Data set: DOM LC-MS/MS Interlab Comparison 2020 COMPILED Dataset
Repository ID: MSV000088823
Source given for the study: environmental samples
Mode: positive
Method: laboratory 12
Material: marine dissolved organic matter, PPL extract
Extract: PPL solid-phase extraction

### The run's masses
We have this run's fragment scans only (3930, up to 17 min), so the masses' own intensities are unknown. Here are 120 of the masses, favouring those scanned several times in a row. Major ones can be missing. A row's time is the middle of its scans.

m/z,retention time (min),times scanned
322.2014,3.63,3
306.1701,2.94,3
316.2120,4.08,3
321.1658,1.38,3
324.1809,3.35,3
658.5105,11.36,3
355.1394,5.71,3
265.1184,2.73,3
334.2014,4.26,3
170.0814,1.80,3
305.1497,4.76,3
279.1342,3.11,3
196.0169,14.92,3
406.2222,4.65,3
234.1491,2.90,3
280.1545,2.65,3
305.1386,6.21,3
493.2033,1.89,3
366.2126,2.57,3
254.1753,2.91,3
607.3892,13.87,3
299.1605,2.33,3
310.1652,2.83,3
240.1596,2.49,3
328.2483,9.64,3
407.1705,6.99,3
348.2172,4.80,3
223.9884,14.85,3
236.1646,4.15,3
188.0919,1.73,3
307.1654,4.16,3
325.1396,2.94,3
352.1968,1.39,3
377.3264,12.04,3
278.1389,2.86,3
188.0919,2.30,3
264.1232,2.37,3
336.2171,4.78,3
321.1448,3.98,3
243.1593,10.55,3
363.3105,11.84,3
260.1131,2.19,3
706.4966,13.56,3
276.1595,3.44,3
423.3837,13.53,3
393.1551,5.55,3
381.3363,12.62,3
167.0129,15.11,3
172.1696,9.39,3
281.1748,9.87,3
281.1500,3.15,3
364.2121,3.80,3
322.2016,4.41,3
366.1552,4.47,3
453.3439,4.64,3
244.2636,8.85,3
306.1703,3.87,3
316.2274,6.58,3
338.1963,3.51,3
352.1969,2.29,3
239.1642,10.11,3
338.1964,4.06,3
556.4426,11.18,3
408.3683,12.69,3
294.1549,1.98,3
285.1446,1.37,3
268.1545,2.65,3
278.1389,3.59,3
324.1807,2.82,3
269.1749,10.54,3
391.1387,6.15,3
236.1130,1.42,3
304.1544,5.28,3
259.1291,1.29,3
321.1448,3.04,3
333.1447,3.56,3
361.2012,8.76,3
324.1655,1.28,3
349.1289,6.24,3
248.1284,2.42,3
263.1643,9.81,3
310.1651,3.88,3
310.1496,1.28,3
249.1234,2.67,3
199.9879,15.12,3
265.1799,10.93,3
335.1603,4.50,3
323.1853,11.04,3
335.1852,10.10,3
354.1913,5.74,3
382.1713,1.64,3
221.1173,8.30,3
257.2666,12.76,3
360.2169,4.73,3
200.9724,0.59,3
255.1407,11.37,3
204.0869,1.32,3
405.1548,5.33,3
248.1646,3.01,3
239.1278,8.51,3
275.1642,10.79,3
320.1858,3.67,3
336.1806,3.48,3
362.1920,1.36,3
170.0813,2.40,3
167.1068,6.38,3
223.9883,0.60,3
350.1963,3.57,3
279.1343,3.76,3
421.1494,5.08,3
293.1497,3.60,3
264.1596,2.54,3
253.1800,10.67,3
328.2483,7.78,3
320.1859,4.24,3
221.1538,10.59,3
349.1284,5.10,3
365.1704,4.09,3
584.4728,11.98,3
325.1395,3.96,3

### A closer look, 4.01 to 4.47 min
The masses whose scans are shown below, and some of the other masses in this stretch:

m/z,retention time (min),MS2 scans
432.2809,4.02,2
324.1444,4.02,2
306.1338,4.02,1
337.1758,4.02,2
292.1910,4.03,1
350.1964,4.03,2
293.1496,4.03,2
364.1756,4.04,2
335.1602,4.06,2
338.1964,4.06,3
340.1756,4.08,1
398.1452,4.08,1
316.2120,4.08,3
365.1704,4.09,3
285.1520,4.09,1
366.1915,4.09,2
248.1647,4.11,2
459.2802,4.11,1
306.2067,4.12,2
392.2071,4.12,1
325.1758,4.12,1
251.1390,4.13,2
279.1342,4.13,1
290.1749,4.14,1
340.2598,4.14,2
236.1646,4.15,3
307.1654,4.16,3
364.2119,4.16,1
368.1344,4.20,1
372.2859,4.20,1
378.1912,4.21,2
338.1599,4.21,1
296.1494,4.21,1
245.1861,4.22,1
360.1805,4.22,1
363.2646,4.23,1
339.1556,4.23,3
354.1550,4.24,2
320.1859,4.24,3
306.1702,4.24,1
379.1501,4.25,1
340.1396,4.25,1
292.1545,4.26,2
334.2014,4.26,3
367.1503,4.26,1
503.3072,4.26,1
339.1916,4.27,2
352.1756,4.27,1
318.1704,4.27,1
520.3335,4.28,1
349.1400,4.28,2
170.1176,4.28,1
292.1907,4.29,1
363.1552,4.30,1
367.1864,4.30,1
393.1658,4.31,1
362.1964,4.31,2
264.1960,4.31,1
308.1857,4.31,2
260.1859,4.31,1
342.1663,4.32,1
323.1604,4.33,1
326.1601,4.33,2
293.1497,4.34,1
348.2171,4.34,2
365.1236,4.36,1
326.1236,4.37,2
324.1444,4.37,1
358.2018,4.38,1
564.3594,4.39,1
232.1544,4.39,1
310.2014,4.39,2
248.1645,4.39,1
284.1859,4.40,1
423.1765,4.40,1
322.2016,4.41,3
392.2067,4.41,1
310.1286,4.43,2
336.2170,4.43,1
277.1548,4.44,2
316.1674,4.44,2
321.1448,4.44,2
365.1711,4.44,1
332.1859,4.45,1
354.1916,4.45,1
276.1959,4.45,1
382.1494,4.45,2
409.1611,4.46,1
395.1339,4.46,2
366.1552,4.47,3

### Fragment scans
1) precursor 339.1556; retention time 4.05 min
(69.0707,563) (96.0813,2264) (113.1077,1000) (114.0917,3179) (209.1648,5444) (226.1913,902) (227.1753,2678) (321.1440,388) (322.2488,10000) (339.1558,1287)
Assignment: The ion is C16H23N2O6+. A better scan would help confirm this.

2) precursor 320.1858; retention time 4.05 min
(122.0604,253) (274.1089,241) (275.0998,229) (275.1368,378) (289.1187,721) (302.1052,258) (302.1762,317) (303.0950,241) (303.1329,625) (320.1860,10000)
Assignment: The ion is C18H26NO4+. A better scan would help confirm this. Confidence 0.92.
Peaks: 320.1860 = C18H26NO4+ precursor; 302.1762 = C18H24NO3+ (loss of H2O)

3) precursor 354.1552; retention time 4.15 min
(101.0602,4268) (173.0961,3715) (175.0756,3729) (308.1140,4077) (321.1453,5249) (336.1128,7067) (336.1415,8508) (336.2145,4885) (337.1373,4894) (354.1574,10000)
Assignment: Ion formula probably C17H24NO7+. Confidence 0.84.
Peaks: 354.1574 = C17H24NO7+ precursor; 308.1140 = C15H18NO6+ (loss of C2H6O); 175.0756 = C11H11O2+; 173.0961 = C12H13O+; 101.0602 = C5H9O2+

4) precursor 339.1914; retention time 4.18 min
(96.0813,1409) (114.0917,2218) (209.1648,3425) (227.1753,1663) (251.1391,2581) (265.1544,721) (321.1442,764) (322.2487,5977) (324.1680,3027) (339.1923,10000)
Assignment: Ion formula probably C17H27N2O5+. A better scan would help confirm this. Confidence 0.77.
Peaks: 339.1923 = C17H27N2O5+ precursor; 324.1680 = C16H24N2O5+•; 251.1391 = C13H19N2O3+ (loss of C4H8O2); 227.1753 = C12H23N2O2+; 209.1648 = C12H21N2O+; 114.0917 = C6H12NO+; 96.0813 = C6H10N+

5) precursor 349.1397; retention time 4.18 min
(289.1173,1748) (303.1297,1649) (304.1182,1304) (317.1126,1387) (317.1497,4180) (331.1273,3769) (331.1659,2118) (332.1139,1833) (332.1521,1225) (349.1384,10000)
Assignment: Precursor loses NH3 to 332.1139, CH3NO to 304.1182.

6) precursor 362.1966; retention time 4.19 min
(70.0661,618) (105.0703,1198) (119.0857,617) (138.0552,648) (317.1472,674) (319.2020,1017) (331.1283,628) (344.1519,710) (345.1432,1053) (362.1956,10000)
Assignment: The ion is C20H28NO5+. Confidence 0.97.
Peaks: 362.1956 = C20H28NO5+ precursor; 119.0857 = C9H11+; 105.0703 = C8H9+

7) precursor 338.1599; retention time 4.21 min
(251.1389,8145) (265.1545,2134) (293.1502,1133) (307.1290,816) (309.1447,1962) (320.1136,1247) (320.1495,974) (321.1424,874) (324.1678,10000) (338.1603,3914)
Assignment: Ion formula probably C17H24NO6+.

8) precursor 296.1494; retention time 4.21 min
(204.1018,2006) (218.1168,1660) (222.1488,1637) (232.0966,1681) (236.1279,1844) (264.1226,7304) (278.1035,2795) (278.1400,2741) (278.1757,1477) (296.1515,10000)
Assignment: C15H22NO5+; most likely C15H21NO5 as [M+H]+. No structure assigned.

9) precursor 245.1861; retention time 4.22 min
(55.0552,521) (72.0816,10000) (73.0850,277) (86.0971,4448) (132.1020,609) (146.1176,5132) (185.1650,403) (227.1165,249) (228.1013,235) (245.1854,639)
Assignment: C12H25N2O3+; most likely C12H24N2O3 as [M+H]+. No structure assigned. Confidence 1.00. Class: Carboxylic acids and derivatives.
Peaks: 245.1854 = C12H25N2O3+ precursor; 185.1650 = C10H21N2O+ (loss of C2H4O2); 146.1176 = C7H16NO2+ (loss of C5H9NO); 132.1020 = C6H14NO2+; 86.0971 = C5H12N+; 72.0816 = C4H10N+; 55.0552 = C4H7+

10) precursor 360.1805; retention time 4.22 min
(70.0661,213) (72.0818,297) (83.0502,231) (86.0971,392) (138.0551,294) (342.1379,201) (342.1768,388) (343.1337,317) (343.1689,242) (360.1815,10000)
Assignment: Ion formula probably C20H26NO5+. A better scan would help confirm this. Confidence 0.82.
Peaks: 360.1815 = C20H26NO5+ precursor; 138.0551 = C7H8NO2+; 86.0971 = C5H12N+; 83.0502 = C5H7O+; 72.0818 = C4H10N+; 70.0661 = C4H8N+

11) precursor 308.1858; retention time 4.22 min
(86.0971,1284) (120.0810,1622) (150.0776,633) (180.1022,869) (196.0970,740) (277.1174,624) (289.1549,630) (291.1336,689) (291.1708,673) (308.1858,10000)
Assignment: C17H26NO4+; most likely C17H25NO4 as [M+H]+. No structure assigned. Confidence 0.82.
Peaks: 308.1858 = C17H26NO4+ precursor; 196.0970 = C10H14NO3+; 180.1022 = C10H14NO2+; 120.0810 = C8H10N+; 86.0971 = C5H12N+

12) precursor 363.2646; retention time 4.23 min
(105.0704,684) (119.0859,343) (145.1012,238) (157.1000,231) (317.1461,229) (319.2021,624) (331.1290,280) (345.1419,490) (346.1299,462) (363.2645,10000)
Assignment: Fragments with one fitting formula: 145.1012 C11H13+, 119.0859 C9H11+, 105.0704 C8H9+.

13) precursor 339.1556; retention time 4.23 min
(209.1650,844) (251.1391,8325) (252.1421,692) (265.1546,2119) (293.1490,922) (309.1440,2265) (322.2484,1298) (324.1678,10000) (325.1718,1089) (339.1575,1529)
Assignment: Ion formula probably C16H23N2O6+. A better scan would help confirm this.

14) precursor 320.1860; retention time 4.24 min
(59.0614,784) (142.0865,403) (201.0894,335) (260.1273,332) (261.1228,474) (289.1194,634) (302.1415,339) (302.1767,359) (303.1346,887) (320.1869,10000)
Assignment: Ion formula probably C18H26NO4+. A better scan would help confirm this.

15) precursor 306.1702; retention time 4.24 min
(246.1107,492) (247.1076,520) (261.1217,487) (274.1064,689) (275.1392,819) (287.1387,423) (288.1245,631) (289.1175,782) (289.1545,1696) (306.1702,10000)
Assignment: The ion is C17H24NO4+. A better scan would help confirm this.

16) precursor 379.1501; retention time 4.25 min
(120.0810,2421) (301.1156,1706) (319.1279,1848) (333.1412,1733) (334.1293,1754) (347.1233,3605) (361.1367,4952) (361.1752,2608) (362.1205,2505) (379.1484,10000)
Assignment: Precursor loses CH3NO to 334.1293. Fragments with one fitting formula: 120.0810 C8H10N+.

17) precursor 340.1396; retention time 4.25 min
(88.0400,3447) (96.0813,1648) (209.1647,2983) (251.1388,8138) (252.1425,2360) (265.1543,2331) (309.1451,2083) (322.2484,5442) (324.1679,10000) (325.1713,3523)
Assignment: Ion formula probably C16H22NO7+. A better scan would help confirm this.

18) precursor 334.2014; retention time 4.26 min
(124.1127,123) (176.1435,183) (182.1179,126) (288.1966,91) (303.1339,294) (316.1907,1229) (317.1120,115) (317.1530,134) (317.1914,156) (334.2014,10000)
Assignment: C19H28NO4+; most likely C19H27NO4 as [M+H]+. No structure assigned. Confidence 0.97.
Possible structures for C19H27NO4 [M+H]+ (probability): Drotebanol, COc1ccc2c(c1OC)C13CCN(C)C(C2)C1(O)CCC(O)C3 50%; other 50%
Peaks: 334.2014 = C19H28NO4+ precursor; 316.1907 = C19H26NO3+ (loss of H2O); 288.1966 = C18H26NO2+ (loss of CH2O2); 182.1179 = C10H16NO2+; 176.1435 = C12H18N+; 124.1127 = C8H14N+

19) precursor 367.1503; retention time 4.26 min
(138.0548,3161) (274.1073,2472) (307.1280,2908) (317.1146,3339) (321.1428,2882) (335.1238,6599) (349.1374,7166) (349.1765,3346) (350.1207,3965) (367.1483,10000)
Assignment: C17H23N2O7+; most likely C17H22N2O7 as [M+H]+. No structure assigned. A better scan would help confirm this. Confidence 0.74.
Peaks: 367.1483 = C17H23N2O7+ precursor; 335.1238 = C16H19N2O6+ (loss of CH4O); 317.1146 = C16H17N2O5+; 274.1073 = C15H16NO4+ (loss of C2H7NO3); 138.0548 = C7H8NO2+

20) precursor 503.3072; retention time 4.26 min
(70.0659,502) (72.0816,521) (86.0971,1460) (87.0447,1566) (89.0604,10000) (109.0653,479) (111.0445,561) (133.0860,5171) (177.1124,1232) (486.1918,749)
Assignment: Fragments with one fitting formula: 111.0445 C6H7O2+, 89.0604 C4H9O2+, 87.0447 C4H7O2+, 86.0971 C5H12N+, 70.0659 C4H8N+.

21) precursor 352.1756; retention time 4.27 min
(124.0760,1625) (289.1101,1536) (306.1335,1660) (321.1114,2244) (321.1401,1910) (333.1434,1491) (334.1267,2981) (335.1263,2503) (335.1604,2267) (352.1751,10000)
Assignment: Ion formula probably C18H26NO6+. Confidence 0.66.
Possible structures for C18H25NO6 [M+H]+ (probability): Retrorsine, CC=C1CC(C)C(O)(CO)C(=O)OCC2=CCN3CCC(OC1=O)C23 24%; CC=C1CC(CO)C(C)(O)C(=O)OCC2=CCN3CCC(OC1=O)C23 7%; Senecionine N-oxide, CC=C1CC(C)C(C)(O)C(=O)OCC2=CC[N+]3([O-])CCC(OC1=O)C23 5%; other 64%
Peaks: 352.1751 = C18H26NO6+ precursor; 306.1335 = C16H20NO5+ (loss of C2H6O); 124.0760 = C7H10NO+

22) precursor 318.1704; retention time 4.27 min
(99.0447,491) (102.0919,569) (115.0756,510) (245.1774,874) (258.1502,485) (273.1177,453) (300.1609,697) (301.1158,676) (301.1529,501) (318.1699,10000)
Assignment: The ion is C18H24NO4+. Confidence 0.90.
Peaks: 318.1699 = C18H24NO4+ precursor; 300.1609 = C18H22NO3+ (loss of H2O); 258.1502 = C16H20NO2+ (loss of C2H4O2); 245.1774 = C16H23NO+•; 115.0756 = C6H11O2+; 102.0919 = C5H12NO+; 99.0447 = C5H7O2+

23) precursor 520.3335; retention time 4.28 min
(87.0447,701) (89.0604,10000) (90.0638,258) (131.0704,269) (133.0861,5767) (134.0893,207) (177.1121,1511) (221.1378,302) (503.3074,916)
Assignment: Putatively undecaethylene glycol (C22H46O12, [M+NH4]+): OCCOCCOCCOCCOCCOCCOCCOCCOCCOCCOCCO.
Peaks: 503.3074 = C22H47O12+ (loss of NH3); 177.1121 = C8H17O4+; 131.0704 = C6H11O3+; 89.0604 = C4H9O2+; 87.0447 = C4H7O2+

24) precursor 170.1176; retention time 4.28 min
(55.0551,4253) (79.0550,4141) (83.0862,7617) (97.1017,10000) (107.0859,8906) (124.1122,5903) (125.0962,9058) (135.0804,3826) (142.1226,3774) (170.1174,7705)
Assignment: The ion is C9H16NO2+. Confidence 1.00.
Possible structures for C9H17NO3 [M+H-H2O]+ (probability): 9-amino-9-oxononanoic acid, NC(=O)CCCCCCCC(=O)O 10%; other 90%
Peaks: 170.1174 = C9H16NO2+ precursor; 142.1226 = C8H16NO+ (loss of CO); 135.0804 = C9H11O+ (loss of H2O + NH3); 125.0962 = C8H13O+ (loss of CH3NO); 124.1122 = C8H14N+ (loss of CH2O2); 107.0859 = C8H11+ (loss of CH5NO2); 97.1017 = C7H13+ (loss of C2H3NO2); 83.0862 = C6H11+ (loss of C3H5NO2); 79.0550 = C6H7+ (loss of C3H9NO2); 55.0551 = C4H7+

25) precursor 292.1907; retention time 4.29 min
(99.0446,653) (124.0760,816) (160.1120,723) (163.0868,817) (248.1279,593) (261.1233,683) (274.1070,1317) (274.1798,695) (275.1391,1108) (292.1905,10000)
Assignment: Ion formula probably C17H26NO3+. This ion alone may not settle the call.

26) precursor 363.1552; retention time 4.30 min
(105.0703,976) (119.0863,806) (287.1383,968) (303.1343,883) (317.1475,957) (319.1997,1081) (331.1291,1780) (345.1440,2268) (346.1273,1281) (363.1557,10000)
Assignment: Ion formula probably C18H23N2O6+. A better scan would help confirm this. Confidence 0.67.
Peaks: 363.1557 = C18H23N2O6+ precursor; 331.1291 = C17H19N2O5+ (loss of CH4O); 303.1343 = C16H19N2O4+ (loss of C2H4O2); 119.0863 = C9H11+; 105.0703 = C8H9+

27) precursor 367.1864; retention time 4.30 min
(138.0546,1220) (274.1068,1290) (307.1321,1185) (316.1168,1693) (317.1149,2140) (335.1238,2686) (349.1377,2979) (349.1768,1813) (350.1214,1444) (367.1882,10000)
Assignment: Ion formula probably C18H27N2O6+. Confidence 0.56.
Peaks: 367.1882 = C18H27N2O6+ precursor; 349.1768 = C18H25N2O5+ (loss of H2O); 138.0546 = C7H8NO2+

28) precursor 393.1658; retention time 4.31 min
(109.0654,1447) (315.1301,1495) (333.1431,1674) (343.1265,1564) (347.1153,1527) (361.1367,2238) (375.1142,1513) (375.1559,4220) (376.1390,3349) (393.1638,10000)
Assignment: Precursor loses H2O to 375.1559. Fragments with one fitting formula: 109.0654 C7H9O+.

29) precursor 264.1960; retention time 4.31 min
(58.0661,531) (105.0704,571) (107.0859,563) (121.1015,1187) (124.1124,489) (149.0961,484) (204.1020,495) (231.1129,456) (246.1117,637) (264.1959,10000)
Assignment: The ion is C16H26NO2+.

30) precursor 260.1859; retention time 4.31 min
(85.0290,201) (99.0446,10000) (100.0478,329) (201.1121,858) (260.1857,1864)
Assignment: The ion is C13H26NO4+. Confidence 1.00.
Possible structures for C13H26NO4 [M]+ (probability): [4-carboxy-3-(3-methylbutanoyloxy)butyl]-trimethylazanium, CC(C)CC(=O)OC(CC[N+](C)(C)C)CC(=O)O 6%; (4-carboxy-3-pentanoyloxybutyl)-trimethylazanium, CCCCC(=O)OC(CC[N+](C)(C)C)CC(=O)O 5%; other 89%
Peaks: 260.1857 = C13H26NO4+ precursor; 201.1121 = C10H17O4+ (loss of C3H9N); 99.0446 = C5H7O2+

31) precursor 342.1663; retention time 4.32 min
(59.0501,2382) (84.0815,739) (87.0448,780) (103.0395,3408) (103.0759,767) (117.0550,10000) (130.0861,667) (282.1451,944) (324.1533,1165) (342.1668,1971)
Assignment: Ion formula probably C15H24N3O6+. Confidence 0.67.
Peaks: 342.1668 = C15H24N3O6+ precursor; 282.1451 = C13H20N3O4+ (loss of C2H4O2); 130.0861 = C6H12NO2+; 117.0550 = C5H9O3+; 103.0759 = C5H11O2+; 103.0395 = C4H7O3+; 87.0448 = C4H7O2+; 84.0815 = C5H10N+; 59.0501 = C3H7O+

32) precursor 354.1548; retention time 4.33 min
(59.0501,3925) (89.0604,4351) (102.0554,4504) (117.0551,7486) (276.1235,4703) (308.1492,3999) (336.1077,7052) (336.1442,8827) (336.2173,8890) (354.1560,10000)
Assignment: The ion is C17H24NO7+. Confidence 1.00.
Peaks: 354.1560 = C17H24NO7+ precursor; 336.1442 = C17H22NO6+ (loss of H2O); 308.1492 = C16H22NO5+ (loss of CH2O2); 276.1235 = C15H18NO4+ (loss of C2H6O3); 117.0551 = C5H9O3+; 102.0554 = C4H8NO2+; 89.0604 = C4H9O2+; 59.0501 = C3H7O+

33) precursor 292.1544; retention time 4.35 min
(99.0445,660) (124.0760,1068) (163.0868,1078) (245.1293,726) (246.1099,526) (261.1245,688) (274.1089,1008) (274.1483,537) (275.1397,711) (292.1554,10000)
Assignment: The ion is C16H22NO4+. A better scan would help confirm this.

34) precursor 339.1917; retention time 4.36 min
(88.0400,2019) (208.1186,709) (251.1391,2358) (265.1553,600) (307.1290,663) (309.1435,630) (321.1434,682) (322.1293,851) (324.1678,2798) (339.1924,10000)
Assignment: Ion formula probably C17H27N2O5+. A better scan would help confirm this. Confidence 0.77.
Peaks: 339.1924 = C17H27N2O5+ precursor; 324.1678 = C16H24N2O5+•; 265.1553 = C14H21N2O3+ (loss of C3H6O2); 251.1391 = C13H19N2O3+ (loss of C4H8O2); 208.1186 = C8H18NO5+; 88.0400 = C3H6NO2+

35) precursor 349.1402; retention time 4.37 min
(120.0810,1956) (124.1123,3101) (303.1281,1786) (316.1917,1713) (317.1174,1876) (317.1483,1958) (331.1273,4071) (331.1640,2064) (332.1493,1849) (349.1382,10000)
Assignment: Likely metal adduct ion. Confidence 0.52.

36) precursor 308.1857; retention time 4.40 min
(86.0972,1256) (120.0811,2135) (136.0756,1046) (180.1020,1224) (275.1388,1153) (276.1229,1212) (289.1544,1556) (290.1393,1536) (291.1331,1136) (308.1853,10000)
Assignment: Ion formula probably C17H26NO4+.

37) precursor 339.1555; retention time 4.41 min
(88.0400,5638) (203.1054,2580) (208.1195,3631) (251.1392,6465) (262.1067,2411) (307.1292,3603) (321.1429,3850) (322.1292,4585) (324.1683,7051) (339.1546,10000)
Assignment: The ion is C16H23N2O6+. Confidence 0.97.
Peaks: 339.1546 = C16H23N2O6+ precursor; 322.1292 = C16H20NO6+ (loss of NH3); 307.1292 = C15H19N2O5+ (loss of CH4O); 251.1392 = C13H19N2O3+ (loss of C3H4O3); 208.1195 = C8H18NO5+; 88.0400 = C3H6NO2+

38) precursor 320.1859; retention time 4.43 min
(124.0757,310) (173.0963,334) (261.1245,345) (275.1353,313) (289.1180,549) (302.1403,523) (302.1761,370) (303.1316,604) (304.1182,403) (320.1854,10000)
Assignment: Ion formula probably C18H26NO4+. Confidence 0.65.
Peaks: 320.1854 = C18H26NO4+ precursor; 302.1761 = C18H24NO3+ (loss of H2O); 173.0963 = C12H13O+; 124.0757 = C7H10NO+

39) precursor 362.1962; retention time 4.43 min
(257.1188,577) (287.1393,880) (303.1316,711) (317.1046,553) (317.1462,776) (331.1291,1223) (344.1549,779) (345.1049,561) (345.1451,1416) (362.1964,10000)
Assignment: The ion is C20H28NO5+.

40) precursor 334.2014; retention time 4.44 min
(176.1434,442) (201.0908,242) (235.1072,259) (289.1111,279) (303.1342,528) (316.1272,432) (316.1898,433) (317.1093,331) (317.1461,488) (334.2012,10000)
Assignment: Ion formula probably C19H28NO4+. Confidence 0.80.
Peaks: 334.2012 = C19H28NO4+ precursor; 201.0908 = C13H13O2+; 176.1434 = C12H18N+

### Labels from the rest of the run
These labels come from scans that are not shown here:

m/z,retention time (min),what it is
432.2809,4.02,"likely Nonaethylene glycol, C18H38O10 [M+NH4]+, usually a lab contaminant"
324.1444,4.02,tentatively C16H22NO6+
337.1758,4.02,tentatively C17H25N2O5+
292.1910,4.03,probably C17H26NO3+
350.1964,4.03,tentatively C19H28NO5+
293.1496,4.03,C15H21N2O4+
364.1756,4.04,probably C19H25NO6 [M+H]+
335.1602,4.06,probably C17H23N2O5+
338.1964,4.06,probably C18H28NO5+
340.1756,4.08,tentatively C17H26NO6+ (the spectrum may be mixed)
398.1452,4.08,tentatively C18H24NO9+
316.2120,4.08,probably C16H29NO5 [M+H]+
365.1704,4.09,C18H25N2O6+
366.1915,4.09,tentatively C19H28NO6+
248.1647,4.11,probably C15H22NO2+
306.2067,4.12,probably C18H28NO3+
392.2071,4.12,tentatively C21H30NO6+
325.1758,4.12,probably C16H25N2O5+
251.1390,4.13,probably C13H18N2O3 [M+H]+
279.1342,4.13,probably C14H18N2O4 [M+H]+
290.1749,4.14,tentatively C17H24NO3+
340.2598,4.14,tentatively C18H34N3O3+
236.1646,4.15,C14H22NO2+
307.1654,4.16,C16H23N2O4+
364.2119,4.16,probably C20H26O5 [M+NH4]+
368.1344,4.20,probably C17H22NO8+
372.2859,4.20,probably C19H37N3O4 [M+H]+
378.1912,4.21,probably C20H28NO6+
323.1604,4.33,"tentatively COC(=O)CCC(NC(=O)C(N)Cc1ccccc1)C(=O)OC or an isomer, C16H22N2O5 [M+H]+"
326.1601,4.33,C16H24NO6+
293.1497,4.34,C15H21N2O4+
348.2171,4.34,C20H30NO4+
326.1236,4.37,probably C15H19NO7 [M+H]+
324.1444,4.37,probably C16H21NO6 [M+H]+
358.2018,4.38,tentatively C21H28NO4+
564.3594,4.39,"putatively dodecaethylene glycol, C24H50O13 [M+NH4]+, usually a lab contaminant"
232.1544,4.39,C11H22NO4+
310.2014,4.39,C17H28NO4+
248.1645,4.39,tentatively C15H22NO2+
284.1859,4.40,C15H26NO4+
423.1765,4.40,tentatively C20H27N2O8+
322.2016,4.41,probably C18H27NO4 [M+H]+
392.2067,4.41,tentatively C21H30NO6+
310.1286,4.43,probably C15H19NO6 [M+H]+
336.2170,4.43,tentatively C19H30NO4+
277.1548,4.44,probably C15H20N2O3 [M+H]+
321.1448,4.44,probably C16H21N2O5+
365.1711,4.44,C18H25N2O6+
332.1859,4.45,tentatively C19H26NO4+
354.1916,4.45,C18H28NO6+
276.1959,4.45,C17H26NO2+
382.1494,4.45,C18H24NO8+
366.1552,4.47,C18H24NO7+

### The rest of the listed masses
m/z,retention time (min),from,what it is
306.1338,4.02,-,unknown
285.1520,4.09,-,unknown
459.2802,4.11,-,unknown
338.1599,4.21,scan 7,tentatively C17H24NO6+
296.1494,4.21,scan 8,probably C15H21NO5 [M+H]+
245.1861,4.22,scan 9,probably C12H24N2O3 [M+H]+
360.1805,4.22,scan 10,tentatively C20H26NO5+
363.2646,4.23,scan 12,unknown
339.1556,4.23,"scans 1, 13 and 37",probably C16H23N2O6+
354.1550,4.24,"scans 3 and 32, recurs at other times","tentatively C17H24NO7+ (perhaps background, or a peak's tail)"
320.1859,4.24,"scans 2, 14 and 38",probably C18H26NO4+
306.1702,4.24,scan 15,probably C17H24NO4+
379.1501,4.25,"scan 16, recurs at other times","unknown (perhaps background, or a peak's tail)"
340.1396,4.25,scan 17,tentatively C16H22NO7+
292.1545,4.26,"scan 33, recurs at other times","probably C16H22NO4+ (perhaps background, or a peak's tail)"
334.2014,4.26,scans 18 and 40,probably C19H27NO4 [M+H]+
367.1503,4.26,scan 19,probably C17H22N2O7 [M+H]+
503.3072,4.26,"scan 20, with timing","probably [M+H]+ of the molecule that gives 520.3335 (putatively undecaethylene glycol), usually a lab contaminant"
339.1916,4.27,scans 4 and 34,tentatively C17H27N2O5+
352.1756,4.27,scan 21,tentatively C18H26NO6+
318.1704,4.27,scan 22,C18H24NO4+
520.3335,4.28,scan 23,"putatively undecaethylene glycol, C22H46O12 [M+NH4]+, usually a lab contaminant"
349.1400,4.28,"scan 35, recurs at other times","probably a metal adduct ion (perhaps background, or a peak's tail)"
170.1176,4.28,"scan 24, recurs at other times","C9H16NO2+ (perhaps background, or a peak's tail)"
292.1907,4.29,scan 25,tentatively C17H26NO3+
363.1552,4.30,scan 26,tentatively C18H23N2O6+
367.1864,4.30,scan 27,tentatively C18H27N2O6+
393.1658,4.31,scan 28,unknown
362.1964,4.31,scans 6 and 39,C20H28NO5+
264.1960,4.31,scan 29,probably C16H26NO2+
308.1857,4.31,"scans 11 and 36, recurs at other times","probably C17H25NO4 [M+H]+ (perhaps background, or a peak's tail)"
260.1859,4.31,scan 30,C13H26NO4+
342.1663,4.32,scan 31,tentatively C15H24N3O6+
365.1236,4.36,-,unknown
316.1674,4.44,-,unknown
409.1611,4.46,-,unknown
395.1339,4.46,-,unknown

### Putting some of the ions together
- At 4.28 min, 2 masses probably come from one molecule, putatively undecaethylene glycol (C22H46O12), usually a lab contaminant: 520.3335 [M+NH4]+ and 503.3072 [M+H]+.